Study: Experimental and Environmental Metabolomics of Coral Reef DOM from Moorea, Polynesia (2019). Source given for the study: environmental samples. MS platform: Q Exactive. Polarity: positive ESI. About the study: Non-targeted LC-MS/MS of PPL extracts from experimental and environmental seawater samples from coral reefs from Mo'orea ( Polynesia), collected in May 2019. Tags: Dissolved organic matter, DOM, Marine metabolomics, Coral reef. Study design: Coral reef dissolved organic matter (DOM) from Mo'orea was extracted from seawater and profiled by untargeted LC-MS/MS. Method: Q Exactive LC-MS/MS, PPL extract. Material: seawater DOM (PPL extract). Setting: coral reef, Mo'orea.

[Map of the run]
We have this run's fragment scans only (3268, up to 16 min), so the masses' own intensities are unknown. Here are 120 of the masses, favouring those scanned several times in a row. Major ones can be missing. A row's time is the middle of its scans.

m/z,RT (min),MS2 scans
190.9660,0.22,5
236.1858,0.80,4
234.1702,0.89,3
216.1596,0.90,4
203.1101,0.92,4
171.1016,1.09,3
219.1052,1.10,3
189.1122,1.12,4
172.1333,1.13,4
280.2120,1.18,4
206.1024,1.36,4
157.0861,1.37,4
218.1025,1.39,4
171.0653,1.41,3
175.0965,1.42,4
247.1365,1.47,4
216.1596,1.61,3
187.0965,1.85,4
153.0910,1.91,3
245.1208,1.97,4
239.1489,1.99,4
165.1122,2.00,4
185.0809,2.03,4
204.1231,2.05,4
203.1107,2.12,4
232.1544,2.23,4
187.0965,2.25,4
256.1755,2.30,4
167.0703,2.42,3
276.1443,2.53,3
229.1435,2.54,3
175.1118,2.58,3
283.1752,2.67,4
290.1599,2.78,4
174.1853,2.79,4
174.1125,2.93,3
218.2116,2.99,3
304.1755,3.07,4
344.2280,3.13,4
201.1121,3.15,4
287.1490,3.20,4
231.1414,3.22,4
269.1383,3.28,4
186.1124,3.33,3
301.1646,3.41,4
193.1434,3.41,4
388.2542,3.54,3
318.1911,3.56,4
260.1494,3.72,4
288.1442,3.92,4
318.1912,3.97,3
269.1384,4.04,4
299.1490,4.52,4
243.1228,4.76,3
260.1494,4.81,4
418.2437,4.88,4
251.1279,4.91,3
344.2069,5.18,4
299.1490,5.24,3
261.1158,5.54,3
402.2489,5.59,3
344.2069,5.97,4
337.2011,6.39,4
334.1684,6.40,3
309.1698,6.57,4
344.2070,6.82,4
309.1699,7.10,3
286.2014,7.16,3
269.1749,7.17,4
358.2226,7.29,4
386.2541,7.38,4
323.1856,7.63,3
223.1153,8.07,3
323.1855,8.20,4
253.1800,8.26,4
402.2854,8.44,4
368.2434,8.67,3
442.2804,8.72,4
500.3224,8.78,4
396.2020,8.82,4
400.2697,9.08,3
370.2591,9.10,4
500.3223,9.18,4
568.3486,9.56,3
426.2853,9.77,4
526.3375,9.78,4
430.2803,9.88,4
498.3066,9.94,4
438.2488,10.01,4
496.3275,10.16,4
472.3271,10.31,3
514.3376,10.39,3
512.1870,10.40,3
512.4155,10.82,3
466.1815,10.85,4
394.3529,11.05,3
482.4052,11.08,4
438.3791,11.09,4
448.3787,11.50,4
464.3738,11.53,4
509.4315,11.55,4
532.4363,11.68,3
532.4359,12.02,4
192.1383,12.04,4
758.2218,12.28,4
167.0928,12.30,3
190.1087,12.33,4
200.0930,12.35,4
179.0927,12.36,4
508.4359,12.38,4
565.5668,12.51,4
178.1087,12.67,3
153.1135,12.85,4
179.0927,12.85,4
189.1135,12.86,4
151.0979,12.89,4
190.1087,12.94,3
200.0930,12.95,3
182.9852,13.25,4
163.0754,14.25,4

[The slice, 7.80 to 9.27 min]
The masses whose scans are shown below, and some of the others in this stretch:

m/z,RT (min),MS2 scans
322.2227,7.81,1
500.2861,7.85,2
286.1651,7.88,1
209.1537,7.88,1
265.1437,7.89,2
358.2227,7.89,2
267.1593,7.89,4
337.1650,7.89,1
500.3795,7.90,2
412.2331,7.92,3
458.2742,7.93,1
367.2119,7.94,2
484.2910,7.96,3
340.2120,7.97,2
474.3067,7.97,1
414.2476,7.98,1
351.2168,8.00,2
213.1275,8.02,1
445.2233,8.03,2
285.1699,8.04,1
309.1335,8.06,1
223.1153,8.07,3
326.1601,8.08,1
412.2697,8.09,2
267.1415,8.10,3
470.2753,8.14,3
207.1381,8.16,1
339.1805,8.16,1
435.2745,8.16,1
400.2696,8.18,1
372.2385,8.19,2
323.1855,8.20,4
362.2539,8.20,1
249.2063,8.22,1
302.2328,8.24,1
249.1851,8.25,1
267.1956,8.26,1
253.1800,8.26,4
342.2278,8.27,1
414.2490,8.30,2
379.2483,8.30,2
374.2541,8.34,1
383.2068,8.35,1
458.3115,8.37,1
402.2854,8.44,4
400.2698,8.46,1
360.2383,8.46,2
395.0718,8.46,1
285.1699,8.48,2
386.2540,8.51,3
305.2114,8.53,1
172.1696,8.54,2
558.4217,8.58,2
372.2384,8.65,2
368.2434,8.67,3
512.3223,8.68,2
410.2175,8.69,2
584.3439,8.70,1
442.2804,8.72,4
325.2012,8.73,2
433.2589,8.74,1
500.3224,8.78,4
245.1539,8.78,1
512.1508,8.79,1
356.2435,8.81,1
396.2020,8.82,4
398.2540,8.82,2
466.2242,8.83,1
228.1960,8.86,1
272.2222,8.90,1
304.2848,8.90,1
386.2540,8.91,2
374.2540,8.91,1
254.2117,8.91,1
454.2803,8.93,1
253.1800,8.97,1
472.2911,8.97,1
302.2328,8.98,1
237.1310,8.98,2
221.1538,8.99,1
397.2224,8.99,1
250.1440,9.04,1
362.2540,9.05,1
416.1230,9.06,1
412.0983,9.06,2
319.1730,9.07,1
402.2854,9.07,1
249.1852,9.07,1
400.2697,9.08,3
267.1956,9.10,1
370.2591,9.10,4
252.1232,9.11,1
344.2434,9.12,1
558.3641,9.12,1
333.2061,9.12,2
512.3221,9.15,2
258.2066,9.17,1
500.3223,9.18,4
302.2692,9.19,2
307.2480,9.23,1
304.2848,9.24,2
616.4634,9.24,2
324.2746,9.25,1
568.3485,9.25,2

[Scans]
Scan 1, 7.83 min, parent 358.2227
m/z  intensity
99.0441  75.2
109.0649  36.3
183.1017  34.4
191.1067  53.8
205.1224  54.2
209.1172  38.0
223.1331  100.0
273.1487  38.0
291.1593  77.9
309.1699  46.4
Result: C18H32NO6+; most likely C18H28O6 as [M+NH4]+. No structure assigned.
Peaks:
99.0441 C5H7O2+
109.0649 C7H9O+
183.1017 C10H15O3+
191.1067 C12H15O2+
209.1172 C12H17O3+
223.1331 C13H19O3+
273.1487 C17H21O3+
291.1593 C17H23O4+
309.1699 C17H25O5+

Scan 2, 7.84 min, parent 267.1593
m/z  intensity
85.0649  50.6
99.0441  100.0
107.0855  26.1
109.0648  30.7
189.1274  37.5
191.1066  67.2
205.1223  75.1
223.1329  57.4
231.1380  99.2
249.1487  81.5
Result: Ion formula C15H23O4+; adduct and structure open.
Peaks:
85.0649 C5H9O+
99.0441 C5H7O2+
107.0855 C8H11+
109.0648 C7H9O+
189.1274 C13H17O+ (loss of C2H6O3)
191.1066 C12H15O2+ (loss of C3H8O2)
205.1223 C13H17O2+ (loss of C2H6O2)
223.1329 C13H19O3+ (loss of C2H4O)
231.1380 C15H19O2+ (loss of 2 H2O)
249.1487 C15H21O3+ (loss of H2O)

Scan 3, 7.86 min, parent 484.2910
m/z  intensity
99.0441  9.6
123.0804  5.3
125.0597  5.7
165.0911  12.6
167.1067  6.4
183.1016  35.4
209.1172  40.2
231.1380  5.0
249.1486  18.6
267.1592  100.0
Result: C25H42NO8+; most likely C25H38O8 as [M+NH4]+. No structure assigned.
Peaks:
99.0441 C5H7O2+
183.1016 C10H15O3+
209.1172 C12H17O3+
231.1380 C15H19O2+
249.1486 C15H21O3+
267.1592 C15H23O4+

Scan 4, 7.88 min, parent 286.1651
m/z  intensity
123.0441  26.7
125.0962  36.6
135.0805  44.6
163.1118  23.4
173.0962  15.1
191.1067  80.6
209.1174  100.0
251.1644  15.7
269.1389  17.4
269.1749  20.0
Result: C14H24NO5+; most likely C14H20O5 as [M+NH4]+. No structure assigned.
Chance of each structure for C14H20O5 [M+NH4]+:
Pectinolide C, CCCCC(C=CC1OC(=O)C=CC1O)OC(C)=O, p=15%
none of these, p=85%
Peaks:
123.0441 C7H7O2+
163.1118 C11H15O+
173.0962 C12H13O+
191.1067 C12H15O2+
209.1174 C12H17O3+ (loss of C2H7NO2)
269.1389 C14H21O5+ (loss of NH3)

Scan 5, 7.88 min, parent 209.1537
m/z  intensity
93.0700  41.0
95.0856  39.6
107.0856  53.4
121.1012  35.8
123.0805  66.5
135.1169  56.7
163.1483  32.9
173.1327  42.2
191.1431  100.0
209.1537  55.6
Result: Ion formula C13H21O2+; adduct and structure open.
Peaks:
93.0700 C7H9+
95.0856 C7H11+
107.0856 C8H11+
135.1169 C10H15+ (loss of C3H6O2)
163.1483 C12H19+ (loss of CH2O2)
173.1327 C13H17+ (loss of 2 H2O)
191.1431 C13H19O+ (loss of H2O)
209.1537 precursor

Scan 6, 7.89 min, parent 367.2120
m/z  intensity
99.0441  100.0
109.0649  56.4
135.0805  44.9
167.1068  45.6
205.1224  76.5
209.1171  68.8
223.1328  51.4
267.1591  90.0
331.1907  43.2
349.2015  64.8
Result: Ion formula C20H31O6+; adduct and structure open.
Peaks:
99.0441 C5H7O2+
109.0649 C7H9O+
205.1224 C13H17O2+
209.1171 C12H17O3+
223.1328 C13H19O3+
267.1591 C15H23O4+
331.1907 C20H27O4+ (loss of 2 H2O)
349.2015 C20H29O5+ (loss of H2O)

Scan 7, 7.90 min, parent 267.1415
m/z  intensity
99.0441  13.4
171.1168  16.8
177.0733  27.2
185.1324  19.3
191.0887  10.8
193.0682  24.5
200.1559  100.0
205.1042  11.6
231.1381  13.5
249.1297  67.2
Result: Ion formula C15H23O2S+; adduct and structure open.
Peaks:
99.0441 C5H7O2+
171.1168 C13H15+
177.0733 C11H13S+ (loss of C4H10O2)
185.1324 C14H17+
191.0887 C12H15S+ (loss of C3H8O2)
193.0682 C11H13OS+ (loss of C4H10O)
200.1559 C15H20+•
205.1042 C13H17S+ (loss of C2H6O2)
231.1381 C15H19O2+

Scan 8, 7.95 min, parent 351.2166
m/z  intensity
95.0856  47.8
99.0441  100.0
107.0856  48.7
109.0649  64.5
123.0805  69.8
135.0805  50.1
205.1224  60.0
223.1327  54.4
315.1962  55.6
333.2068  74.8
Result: Ion formula C20H31O5+; adduct and structure open.
Peaks:
95.0856 C7H11+
99.0441 C5H7O2+
107.0856 C8H11+
109.0649 C7H9O+
205.1224 C13H17O2+
223.1327 C13H19O3+
315.1962 C20H27O3+ (loss of 2 H2O)
333.2068 C20H29O4+ (loss of H2O)

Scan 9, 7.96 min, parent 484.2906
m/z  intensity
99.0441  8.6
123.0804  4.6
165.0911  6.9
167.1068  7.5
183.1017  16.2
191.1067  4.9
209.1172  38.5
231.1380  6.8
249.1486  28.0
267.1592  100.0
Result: C25H42NO8+; most likely C25H38O8 as [M+NH4]+. No structure assigned.
Peaks:
99.0441 C5H7O2+
183.1017 C10H15O3+
191.1067 C12H15O2+
209.1172 C12H17O3+
231.1380 C15H19O2+
249.1486 C15H21O3+
267.1592 C15H23O4+

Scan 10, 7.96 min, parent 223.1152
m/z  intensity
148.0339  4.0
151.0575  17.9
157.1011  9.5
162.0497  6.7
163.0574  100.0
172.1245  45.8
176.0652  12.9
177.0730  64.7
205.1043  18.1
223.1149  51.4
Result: Ion formula C13H19OS+; adduct and structure open. Class: Thiophenols.
Peaks:
151.0575 C9H11S+ (loss of C4H8O)
157.1011 C12H13+
163.0574 C10H11S+ (loss of C3H8O)
172.1245 C13H16+•
176.0652 C11H12S+•
177.0730 C11H13S+ (loss of C2H6O)
205.1043 C13H17S+ (loss of H2O)
223.1149 precursor

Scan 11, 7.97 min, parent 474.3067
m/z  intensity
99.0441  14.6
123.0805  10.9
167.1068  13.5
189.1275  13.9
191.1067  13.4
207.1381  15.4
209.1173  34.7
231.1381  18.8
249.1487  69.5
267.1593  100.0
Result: C24H44NO8+; most likely C24H40O8 as [M+NH4]+. No structure assigned.
Peaks:
99.0441 C5H7O2+
189.1275 C13H17O+
191.1067 C12H15O2+
207.1381 C13H19O2+
209.1173 C12H17O3+
231.1381 C15H19O2+
249.1487 C15H21O3+
267.1593 C15H23O4+

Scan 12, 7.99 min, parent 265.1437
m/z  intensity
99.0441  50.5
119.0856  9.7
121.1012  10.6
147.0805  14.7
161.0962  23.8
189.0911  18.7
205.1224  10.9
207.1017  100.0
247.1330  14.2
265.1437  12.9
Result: Ion formula C15H21O4+; adduct and structure open.
Peaks:
99.0441 C5H7O2+
119.0856 C9H11+
147.0805 C10H11O+
161.0962 C11H13O+
189.0911 C12H13O2+ (loss of C3H8O2)
205.1224 C13H17O2+ (loss of C2H4O2)
207.1017 C12H15O3+ (loss of C3H6O)
247.1330 C15H19O3+ (loss of H2O)
265.1437 precursor

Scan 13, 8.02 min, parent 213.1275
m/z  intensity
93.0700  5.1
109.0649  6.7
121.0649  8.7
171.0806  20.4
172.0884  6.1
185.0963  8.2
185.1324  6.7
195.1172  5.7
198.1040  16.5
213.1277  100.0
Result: Ion formula C15H17O+; adduct and structure open.
Peaks:
93.0700 C7H9+
109.0649 C7H9O+
171.0806 C12H11O+ (loss of C3H6)
172.0884 C12H12O+•
185.0963 C13H13O+ (loss of C2H4)
185.1324 C14H17+ (loss of CO)
195.1172 C15H15+ (loss of H2O)
198.1040 C14H14O+•
213.1277 precursor

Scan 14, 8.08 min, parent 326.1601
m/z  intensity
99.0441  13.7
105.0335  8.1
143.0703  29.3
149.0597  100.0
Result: C16H24NO6+; most likely C16H20O6 as [M+NH4]+. No structure assigned. Class: Benzene and substituted derivatives.
Chance of each structure for C16H20O6 [M+NH4]+:
CC(=O)CCC(=O)OCCOCCOC(=O)c1ccccc1 (in silico), p=20%
none of these, p=80%
Peaks:
99.0441 C5H7O2+
105.0335 C7H5O+
143.0703 C7H11O3+
149.0597 C9H9O2+

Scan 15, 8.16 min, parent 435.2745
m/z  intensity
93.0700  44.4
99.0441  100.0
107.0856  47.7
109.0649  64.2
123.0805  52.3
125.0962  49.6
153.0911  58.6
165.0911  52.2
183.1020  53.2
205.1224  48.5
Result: Ion formula C25H39O6+; adduct and structure open.
Peaks:
93.0700 C7H9+
99.0441 C5H7O2+
107.0856 C8H11+
109.0649 C7H9O+
183.1020 C10H15O3+
205.1224 C13H17O2+

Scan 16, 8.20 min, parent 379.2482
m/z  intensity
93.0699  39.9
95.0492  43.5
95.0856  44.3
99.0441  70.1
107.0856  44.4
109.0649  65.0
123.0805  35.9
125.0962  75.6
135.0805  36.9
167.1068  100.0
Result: Ion formula C22H35O5+; adduct and structure open.
Peaks:
93.0699 C7H9+
95.0492 C6H7O+
95.0856 C7H11+
99.0441 C5H7O2+
107.0856 C8H11+
109.0649 C7H9O+

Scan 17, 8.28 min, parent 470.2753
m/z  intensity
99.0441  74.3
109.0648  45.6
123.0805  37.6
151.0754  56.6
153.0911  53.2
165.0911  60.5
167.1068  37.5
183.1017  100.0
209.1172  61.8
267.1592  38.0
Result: C24H40NO8+; most likely C24H36O8 as [M+NH4]+. No structure assigned.
Peaks:
99.0441 C5H7O2+
109.0648 C7H9O+
151.0754 C9H11O2+
183.1017 C10H15O3+
209.1172 C12H17O3+
267.1592 C15H23O4+

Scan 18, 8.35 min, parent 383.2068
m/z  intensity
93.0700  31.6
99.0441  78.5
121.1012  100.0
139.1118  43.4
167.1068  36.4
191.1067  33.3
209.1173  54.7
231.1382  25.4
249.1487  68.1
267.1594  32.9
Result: C20H31O7+; most likely C20H30O7 as [M+H]+. No structure assigned.
Peaks:
93.0700 C7H9+
99.0441 C5H7O2+
139.1118 C9H15O+
191.1067 C12H15O2+
209.1173 C12H17O3+
231.1382 C15H19O2+
249.1487 C15H21O3+
267.1594 C15H23O4+

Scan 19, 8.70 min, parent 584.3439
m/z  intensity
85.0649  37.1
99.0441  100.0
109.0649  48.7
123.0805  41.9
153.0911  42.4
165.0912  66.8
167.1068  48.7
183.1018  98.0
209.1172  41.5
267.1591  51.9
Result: Ranked ion formulas (unconfirmed): C30H50NO10+ 0.53. Assuming C30H50NO10+: assigned ions: 267.1591 C15H23O4+, 209.1172 C12H17O3+, 183.1018 C10H15O3+, 109.0649 C7H9O+, 99.0441 C5H7O2+, 85.0649 C5H9O+.

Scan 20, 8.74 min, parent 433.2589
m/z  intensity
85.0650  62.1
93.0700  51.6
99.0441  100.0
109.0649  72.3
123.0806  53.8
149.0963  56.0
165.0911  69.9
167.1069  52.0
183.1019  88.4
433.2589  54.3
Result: Ion formula C25H37O6+; adduct and structure open.
Peaks:
85.0650 C5H9O+
93.0700 C7H9+
99.0441 C5H7O2+
109.0649 C7H9O+
183.1019 C10H15O3+
433.2589 precursor

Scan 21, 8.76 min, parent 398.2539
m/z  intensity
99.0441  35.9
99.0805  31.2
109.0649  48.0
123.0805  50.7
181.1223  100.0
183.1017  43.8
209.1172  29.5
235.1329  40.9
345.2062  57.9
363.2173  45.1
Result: C21H36NO6+; most likely C21H32O6 as [M+NH4]+. No structure assigned.
Peaks:
99.0441 C5H7O2+
99.0805 C6H11O+
109.0649 C7H9O+
181.1223 C11H17O2+
183.1017 C10H15O3+
209.1172 C12H17O3+
235.1329 C14H19O3+
345.2062 C21H29O4+ (loss of 2 H2O + NH3)
363.2173 C21H31O5+ (loss of H2O + NH3)

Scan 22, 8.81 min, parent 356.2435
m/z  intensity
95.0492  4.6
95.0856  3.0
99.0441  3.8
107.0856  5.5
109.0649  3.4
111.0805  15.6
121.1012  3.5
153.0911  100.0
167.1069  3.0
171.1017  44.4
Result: C19H34NO5+; most likely C19H30O5 as [M+NH4]+. No structure assigned.
Peaks:
95.0492 C6H7O+
107.0856 C8H11+
111.0805 C7H11O+
171.1017 C9H15O3+

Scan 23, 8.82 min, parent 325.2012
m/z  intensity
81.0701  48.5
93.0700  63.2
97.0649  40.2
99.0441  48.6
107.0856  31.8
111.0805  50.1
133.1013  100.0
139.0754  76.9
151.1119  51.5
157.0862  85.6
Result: Ion formula C18H29O5+; adduct and structure open.
Peaks:
81.0701 C6H9+
93.0700 C7H9+
97.0649 C6H9O+
99.0441 C5H7O2+
107.0856 C8H11+
111.0805 C7H11O+
139.0754 C8H11O2+
151.1119 C10H15O+
157.0862 C8H13O3+

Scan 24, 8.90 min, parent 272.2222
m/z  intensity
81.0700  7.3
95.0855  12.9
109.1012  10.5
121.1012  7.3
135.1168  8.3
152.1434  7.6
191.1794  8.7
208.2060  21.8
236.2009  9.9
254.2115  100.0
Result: C15H30NO3+; most likely C15H29NO3 as [M+H]+. No structure assigned.
Chance of each structure for C15H29NO3 [M+H]+:
15-amino-15-oxopentadecanoic acid, NC(=O)CCCCCCCCCCCCCC(=O)O (in silico), p=16%
none of these, p=84%
Peaks:
81.0700 C6H9+
95.0855 C7H11+
109.1012 C8H13+
135.1168 C10H15+
152.1434 C10H18N+
191.1794 C14H23+
208.2060 C14H26N+ (loss of CH2O2 + H2O)
236.2009 C15H26NO+ (loss of 2 H2O)
254.2115 C15H28NO2+ (loss of H2O)

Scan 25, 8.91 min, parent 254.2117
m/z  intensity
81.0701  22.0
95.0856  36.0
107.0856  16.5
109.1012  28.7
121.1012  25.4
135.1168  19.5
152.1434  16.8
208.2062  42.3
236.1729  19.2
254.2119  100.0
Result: Elutes with scan 24, and together they fit one molecule, C15H29NO3, as [M+H]+ there and [M+H-H2O]+ here. The ion is then C15H28NO2+.
Peaks:
81.0701 C6H9+
95.0856 C7H11+
107.0856 C8H11+
109.1012 C8H13+
135.1168 C10H15+
152.1434 C10H18N+
208.2062 C14H26N+ (loss of CH2O2)
254.2119 precursor

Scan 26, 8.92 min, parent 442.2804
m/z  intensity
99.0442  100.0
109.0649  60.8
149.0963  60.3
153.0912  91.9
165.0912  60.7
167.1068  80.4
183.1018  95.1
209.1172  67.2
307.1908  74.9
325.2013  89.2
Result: C23H40NO7+; most likely C23H36O7 as [M+NH4]+. No structure assigned.
Peaks:
99.0442 C5H7O2+
109.0649 C7H9O+
183.1018 C10H15O3+
209.1172 C12H17O3+
307.1908 C18H27O4+
325.2013 C18H29O5+

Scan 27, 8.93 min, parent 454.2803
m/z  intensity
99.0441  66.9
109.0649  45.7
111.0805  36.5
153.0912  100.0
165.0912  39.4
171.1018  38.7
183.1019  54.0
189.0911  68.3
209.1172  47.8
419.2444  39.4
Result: C24H40NO7+; most likely C24H36O7 as [M+NH4]+. No structure assigned.
Peaks:
99.0441 C5H7O2+
109.0649 C7H9O+
111.0805 C7H11O+
171.1018 C9H15O3+
183.1019 C10H15O3+
189.0911 C12H13O2+
209.1172 C12H17O3+

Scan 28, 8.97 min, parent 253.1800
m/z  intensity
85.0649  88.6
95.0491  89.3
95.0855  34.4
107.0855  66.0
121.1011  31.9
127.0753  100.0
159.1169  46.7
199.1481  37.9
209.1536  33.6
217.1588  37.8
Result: Ion formula C15H25O3+; adduct and structure open.
Peaks:
85.0649 C5H9O+
95.0491 C6H7O+
95.0855 C7H11+
107.0855 C8H11+
159.1169 C12H15+
199.1481 C15H19+ (loss of 3 H2O)
209.1536 C13H21O2+ (loss of C2H4O)
217.1588 C15H21O+ (loss of 2 H2O)

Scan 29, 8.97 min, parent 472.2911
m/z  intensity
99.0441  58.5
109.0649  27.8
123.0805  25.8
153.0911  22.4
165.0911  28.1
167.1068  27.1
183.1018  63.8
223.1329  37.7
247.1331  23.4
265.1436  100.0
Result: C24H42NO8+; most likely C24H38O8 as [M+NH4]+. No structure assigned.
Peaks:
99.0441 C5H7O2+
109.0649 C7H9O+
183.1018 C10H15O3+
223.1329 C13H19O3+
247.1331 C15H19O3+
265.1436 C15H21O4+

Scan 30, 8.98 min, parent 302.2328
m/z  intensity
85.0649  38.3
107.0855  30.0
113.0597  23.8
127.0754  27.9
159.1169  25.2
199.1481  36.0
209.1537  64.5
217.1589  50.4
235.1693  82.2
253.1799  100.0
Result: Ion formula C16H32NO4+; adduct and structure open.
Peaks:
85.0649 C5H9O+
107.0855 C8H11+
113.0597 C6H9O2+
159.1169 C12H15+
199.1481 C15H19+
209.1537 C13H21O2+
217.1589 C15H21O+
235.1693 C15H23O2+
253.1799 C15H25O3+

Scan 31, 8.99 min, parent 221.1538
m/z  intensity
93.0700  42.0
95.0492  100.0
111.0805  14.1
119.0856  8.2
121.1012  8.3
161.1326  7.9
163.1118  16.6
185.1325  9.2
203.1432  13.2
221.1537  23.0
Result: Ion formula C14H21O2+; adduct and structure open.
Peaks:
93.0700 C7H9+
95.0492 C6H7O+
111.0805 C7H11O+
119.0856 C9H11+
161.1326 C12H17+ (loss of C2H4O2)
163.1118 C11H15O+ (loss of C3H6O)
185.1325 C14H17+ (loss of 2 H2O)
203.1432 C14H19O+ (loss of H2O)
221.1537 precursor

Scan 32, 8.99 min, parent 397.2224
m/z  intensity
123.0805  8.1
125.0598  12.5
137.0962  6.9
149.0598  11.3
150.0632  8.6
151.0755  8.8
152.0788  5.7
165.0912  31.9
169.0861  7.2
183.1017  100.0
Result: C21H33O7+; most likely C21H32O7 as [M+H]+. No structure assigned.
Peaks:
149.0598 C9H9O2+
151.0755 C9H11O2+
169.0861 C9H13O3+
183.1017 C10H15O3+

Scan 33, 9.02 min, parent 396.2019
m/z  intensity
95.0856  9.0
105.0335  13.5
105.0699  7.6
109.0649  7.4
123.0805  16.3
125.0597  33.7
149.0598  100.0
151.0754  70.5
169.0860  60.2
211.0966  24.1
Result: C20H30NO7+; most likely C20H26O7 as [M+NH4]+. No structure assigned.
Peaks:
95.0856 C7H11+
105.0335 C7H5O+
105.0699 C8H9+
109.0649 C7H9O+
149.0598 C9H9O2+
151.0754 C9H11O2+
169.0860 C9H13O3+
211.0966 C11H15O4+

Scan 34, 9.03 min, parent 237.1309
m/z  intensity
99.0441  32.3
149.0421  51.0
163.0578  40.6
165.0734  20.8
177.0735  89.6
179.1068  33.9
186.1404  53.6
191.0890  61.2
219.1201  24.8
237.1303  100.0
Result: Ion formula C14H21OS+; adduct and structure open.
Peaks:
149.0421 C9H9S+ (loss of C5H12O)
163.0578 C10H11S+ (loss of C4H10O)
165.0734 C10H13S+ (loss of C4H8O)
177.0735 C11H13S+ (loss of C3H8O)
186.1404 C14H18+•
191.0890 C12H15S+ (loss of C2H6O)
219.1201 C14H19S+ (loss of H2O)
237.1303 precursor

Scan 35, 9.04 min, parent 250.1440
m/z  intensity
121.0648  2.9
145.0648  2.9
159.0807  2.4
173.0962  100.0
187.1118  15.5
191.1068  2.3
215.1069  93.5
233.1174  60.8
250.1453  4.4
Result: Ion formula C14H20NO3+; adduct and structure open.
Peaks:
173.0962 C12H13O+ (loss of C2H7NO2)
187.1118 C13H15O+ (loss of CH5NO2)
215.1069 C14H15O2+ (loss of H2O + NH3)
233.1174 C14H17O3+ (loss of NH3)
250.1453 precursor

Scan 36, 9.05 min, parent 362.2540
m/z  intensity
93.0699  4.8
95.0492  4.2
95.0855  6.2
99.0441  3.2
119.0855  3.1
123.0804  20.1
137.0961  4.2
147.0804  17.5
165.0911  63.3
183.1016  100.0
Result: C18H36NO6+; most likely C18H32O6 as [M+NH4]+. No structure assigned.
Peaks:
93.0699 C7H9+
95.0492 C6H7O+
95.0855 C7H11+
147.0804 C10H11O+
183.1016 C10H15O3+

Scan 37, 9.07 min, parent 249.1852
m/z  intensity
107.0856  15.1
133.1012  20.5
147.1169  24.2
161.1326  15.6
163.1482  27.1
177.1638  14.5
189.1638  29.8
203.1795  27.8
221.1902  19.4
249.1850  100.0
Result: Ion formula C16H25O2+; adduct and structure open.
Peaks:
107.0856 C8H11+
147.1169 C11H15+
161.1326 C12H17+ (loss of C4H8O2)
163.1482 C12H19+ (loss of C4H6O2)
177.1638 C13H21+ (loss of C3H4O2)
189.1638 C14H21+ (loss of C2H4O2)
203.1795 C15H23+ (loss of CH2O2)
221.1902 C15H25O+ (loss of CO)
249.1850 precursor

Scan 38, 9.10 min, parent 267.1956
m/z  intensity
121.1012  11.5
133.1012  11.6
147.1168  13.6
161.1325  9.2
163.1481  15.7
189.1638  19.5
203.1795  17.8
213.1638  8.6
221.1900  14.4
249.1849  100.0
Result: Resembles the [M+H-H2O]+ spectrum of 12,15-dihydroxy-7-methyl-8-oxabicyclo[11.3.0]hexadeca-2,10-dien-9-one (CC1CCCC=CC2CC(O)CC2C(O)C=CC(=O)O1, m/z 263.1642); the precursor differs by +H4. Ion formula C16H27O3+. The scaffold is a hypothesis.
Peaks:
147.1168 C11H15+
161.1325 C12H17+
163.1481 C12H19+
189.1638 C14H21+ (loss of C2H6O3)
203.1795 C15H23+ (loss of CH2O2 + H2O)
213.1638 C16H21+ (loss of 3 H2O)
221.1900 C15H25O+ (loss of CH2O2)
249.1849 C16H25O2+ (loss of H2O)

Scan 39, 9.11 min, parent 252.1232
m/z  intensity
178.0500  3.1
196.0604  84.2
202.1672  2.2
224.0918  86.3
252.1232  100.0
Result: Ion formula C13H18NO4+; adduct and structure open. Class: Pyridines and derivatives.
Peaks:
196.0604 C9H10NO4+ (loss of C4H8)
224.0918 C11H14NO4+ (loss of C2H4)
252.1232 precursor

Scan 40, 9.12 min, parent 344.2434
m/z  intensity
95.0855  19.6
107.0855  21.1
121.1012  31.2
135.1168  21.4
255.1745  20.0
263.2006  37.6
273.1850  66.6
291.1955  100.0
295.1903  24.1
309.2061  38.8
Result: Ion formula C18H34NO5+; adduct and structure open.
Peaks:
95.0855 C7H11+
107.0855 C8H11+
135.1168 C10H15+
255.1745 C18H23O+
263.2006 C17H27O2+
273.1850 C18H25O2+
291.1955 C18H27O3+ (loss of 2 H2O + NH3)
295.1903 C17H27O4+
309.2061 C18H29O4+ (loss of H2O + NH3)

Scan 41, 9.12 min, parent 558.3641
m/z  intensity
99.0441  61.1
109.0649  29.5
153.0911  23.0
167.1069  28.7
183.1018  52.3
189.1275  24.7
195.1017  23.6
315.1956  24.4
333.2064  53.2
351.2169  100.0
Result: Tentative composition C29H52NO9+. This ion alone may not settle the call.
Peaks:
99.0441 C5H7O2+
109.0649 C7H9O+
183.1018 C10H15O3+
189.1275 C13H17O+
195.1017 C11H15O3+
351.2169 C20H31O5+

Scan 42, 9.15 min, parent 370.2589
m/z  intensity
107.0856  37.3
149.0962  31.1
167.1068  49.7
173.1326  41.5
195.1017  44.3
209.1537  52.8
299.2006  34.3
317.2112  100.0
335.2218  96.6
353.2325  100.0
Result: C20H36NO5+; most likely C20H32O5 as [M+NH4]+. No structure assigned.
Peaks:
107.0856 C8H11+
173.1326 C13H17+
195.1017 C11H15O3+
209.1537 C13H21O2+
299.2006 C20H27O2+
317.2112 C20H29O3+ (loss of 2 H2O + NH3)
335.2218 C20H31O4+ (loss of H2O + NH3)
353.2325 C20H33O5+ (loss of NH3)

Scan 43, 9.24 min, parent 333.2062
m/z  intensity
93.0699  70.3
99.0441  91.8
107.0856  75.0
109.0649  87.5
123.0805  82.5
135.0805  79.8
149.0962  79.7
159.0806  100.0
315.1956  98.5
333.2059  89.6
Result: Ion formula C20H29O4+; adduct and structure open.
Peaks:
93.0699 C7H9+
99.0441 C5H7O2+
107.0856 C8H11+
109.0649 C7H9O+
159.0806 C11H11O+
315.1956 C20H27O3+ (loss of H2O)
333.2059 precursor

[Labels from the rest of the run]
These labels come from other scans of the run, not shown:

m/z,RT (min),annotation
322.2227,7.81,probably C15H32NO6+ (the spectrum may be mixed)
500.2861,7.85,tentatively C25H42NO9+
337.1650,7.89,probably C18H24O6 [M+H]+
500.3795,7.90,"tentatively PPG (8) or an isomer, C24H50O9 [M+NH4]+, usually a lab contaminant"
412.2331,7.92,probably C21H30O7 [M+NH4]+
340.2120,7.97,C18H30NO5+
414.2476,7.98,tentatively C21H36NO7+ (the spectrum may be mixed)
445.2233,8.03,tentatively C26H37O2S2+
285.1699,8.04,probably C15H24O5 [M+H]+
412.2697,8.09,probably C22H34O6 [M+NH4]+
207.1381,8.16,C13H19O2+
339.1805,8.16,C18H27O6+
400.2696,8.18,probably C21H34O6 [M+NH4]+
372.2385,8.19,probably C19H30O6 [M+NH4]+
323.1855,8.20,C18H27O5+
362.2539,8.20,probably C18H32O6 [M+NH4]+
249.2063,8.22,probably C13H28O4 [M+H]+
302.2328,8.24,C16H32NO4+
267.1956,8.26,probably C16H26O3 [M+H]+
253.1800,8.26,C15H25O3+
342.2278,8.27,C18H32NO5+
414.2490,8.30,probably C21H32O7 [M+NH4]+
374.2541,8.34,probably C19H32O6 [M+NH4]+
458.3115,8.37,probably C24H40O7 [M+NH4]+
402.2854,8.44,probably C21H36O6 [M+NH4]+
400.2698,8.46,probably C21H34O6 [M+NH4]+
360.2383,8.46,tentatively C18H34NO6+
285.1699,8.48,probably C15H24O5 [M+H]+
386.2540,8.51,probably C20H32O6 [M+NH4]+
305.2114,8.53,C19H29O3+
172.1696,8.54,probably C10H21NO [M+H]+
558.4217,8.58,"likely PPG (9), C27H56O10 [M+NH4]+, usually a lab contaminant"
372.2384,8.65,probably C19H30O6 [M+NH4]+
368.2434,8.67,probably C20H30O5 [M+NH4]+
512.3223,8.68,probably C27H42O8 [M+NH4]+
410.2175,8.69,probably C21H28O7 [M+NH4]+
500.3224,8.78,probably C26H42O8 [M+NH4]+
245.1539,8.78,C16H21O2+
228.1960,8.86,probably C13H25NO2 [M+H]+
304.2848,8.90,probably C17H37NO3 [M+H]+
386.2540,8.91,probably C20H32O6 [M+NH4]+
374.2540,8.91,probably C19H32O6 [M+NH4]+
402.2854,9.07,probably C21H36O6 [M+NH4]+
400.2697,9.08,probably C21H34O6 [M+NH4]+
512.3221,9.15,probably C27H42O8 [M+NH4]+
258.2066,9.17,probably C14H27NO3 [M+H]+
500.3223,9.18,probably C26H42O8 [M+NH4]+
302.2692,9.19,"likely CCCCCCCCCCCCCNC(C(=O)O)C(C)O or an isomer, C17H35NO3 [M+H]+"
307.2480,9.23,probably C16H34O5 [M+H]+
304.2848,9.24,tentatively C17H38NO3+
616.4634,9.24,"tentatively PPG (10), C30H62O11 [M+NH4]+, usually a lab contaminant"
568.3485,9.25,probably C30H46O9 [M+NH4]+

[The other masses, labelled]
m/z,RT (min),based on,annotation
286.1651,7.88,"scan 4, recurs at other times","probably C14H20O5 [M+NH4]+ (perhaps background, or a peak's tail)"
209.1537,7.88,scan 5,C13H21O2+
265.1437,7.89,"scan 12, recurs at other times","C15H21O4+ (perhaps background, or a peak's tail)"
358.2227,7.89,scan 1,probably C18H28O6 [M+NH4]+
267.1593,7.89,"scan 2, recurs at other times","C15H23O4+ (perhaps background, or a peak's tail)"
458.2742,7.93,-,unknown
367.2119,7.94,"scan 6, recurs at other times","C20H31O6+ (perhaps background, or a peak's tail)"
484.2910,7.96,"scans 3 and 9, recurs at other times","probably C25H38O8 [M+NH4]+ (perhaps background, or a peak's tail)"
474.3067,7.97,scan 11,probably C24H40O8 [M+NH4]+
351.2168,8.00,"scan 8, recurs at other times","C20H31O5+ (perhaps background, or a peak's tail)"
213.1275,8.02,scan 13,C15H17O+
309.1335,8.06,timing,probably [M+H]+ of the molecule that gives 326.1601 (C16H20O6)
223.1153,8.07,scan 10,C13H19OS+
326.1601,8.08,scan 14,probably C16H20O6 [M+NH4]+
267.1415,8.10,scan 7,C15H23O2S+
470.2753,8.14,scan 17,probably C24H36O8 [M+NH4]+
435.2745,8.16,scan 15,C25H39O6+
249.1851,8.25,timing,probably [M+H-H2O]+ of the molecule that gives 267.1956 (C16H26O3)
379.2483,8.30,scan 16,C22H35O5+
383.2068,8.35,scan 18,probably C20H30O7 [M+H]+
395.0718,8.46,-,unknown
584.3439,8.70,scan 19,unknown
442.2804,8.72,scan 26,probably C23H36O7 [M+NH4]+
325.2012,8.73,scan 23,C18H29O5+
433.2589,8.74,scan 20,C25H37O6+
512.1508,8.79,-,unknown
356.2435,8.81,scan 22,probably C19H30O5 [M+NH4]+
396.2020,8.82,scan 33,probably C20H26O7 [M+NH4]+
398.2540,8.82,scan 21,probably C21H32O6 [M+NH4]+
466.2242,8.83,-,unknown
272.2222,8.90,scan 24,probably C15H29NO3 [M+H]+
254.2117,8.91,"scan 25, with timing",probably [M+H-H2O]+ of the molecule that gives 272.2222 (C15H29NO3)
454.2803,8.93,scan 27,probably C24H36O7 [M+NH4]+
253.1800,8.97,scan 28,C15H25O3+
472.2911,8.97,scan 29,probably C24H38O8 [M+NH4]+
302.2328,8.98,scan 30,C16H32NO4+
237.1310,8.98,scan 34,C14H21OS+
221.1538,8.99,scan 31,C14H21O2+
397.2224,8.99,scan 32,probably C21H32O7 [M+H]+
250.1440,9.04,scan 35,C14H20NO3+
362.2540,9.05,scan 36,probably C18H32O6 [M+NH4]+
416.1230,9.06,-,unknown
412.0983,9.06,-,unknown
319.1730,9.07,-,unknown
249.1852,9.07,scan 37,C16H25O2+
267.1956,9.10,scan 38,C16H27O3+
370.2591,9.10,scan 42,probably C20H32O5 [M+NH4]+
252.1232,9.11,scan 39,C13H18NO4+
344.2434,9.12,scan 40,C18H34NO5+
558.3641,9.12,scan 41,tentatively C29H52NO9+
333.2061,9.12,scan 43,C20H29O4+
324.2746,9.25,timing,probably [M+NH4]+ of the molecule that gives 307.2480 (C16H34O5)

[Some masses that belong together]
- At 8.08 min, 2 masses probably come from one molecule, C16H20O6: 326.1601 [M+NH4]+ and 309.1335 [M+H]+.
- At 8.26 min, 2 masses probably come from one molecule, C16H26O3: 267.1956 [M+H]+ and 249.1851 [M+H-H2O]+.
- At 8.90 min, 2 masses probably come from one molecule, C15H29NO3: 272.2222 [M+H]+ and 254.2117 [M+H-H2O]+.
- At 9.23 min, 2 masses probably come from one molecule, C16H34O5: 307.2480 [M+H]+ and 324.2746 [M+NH4]+.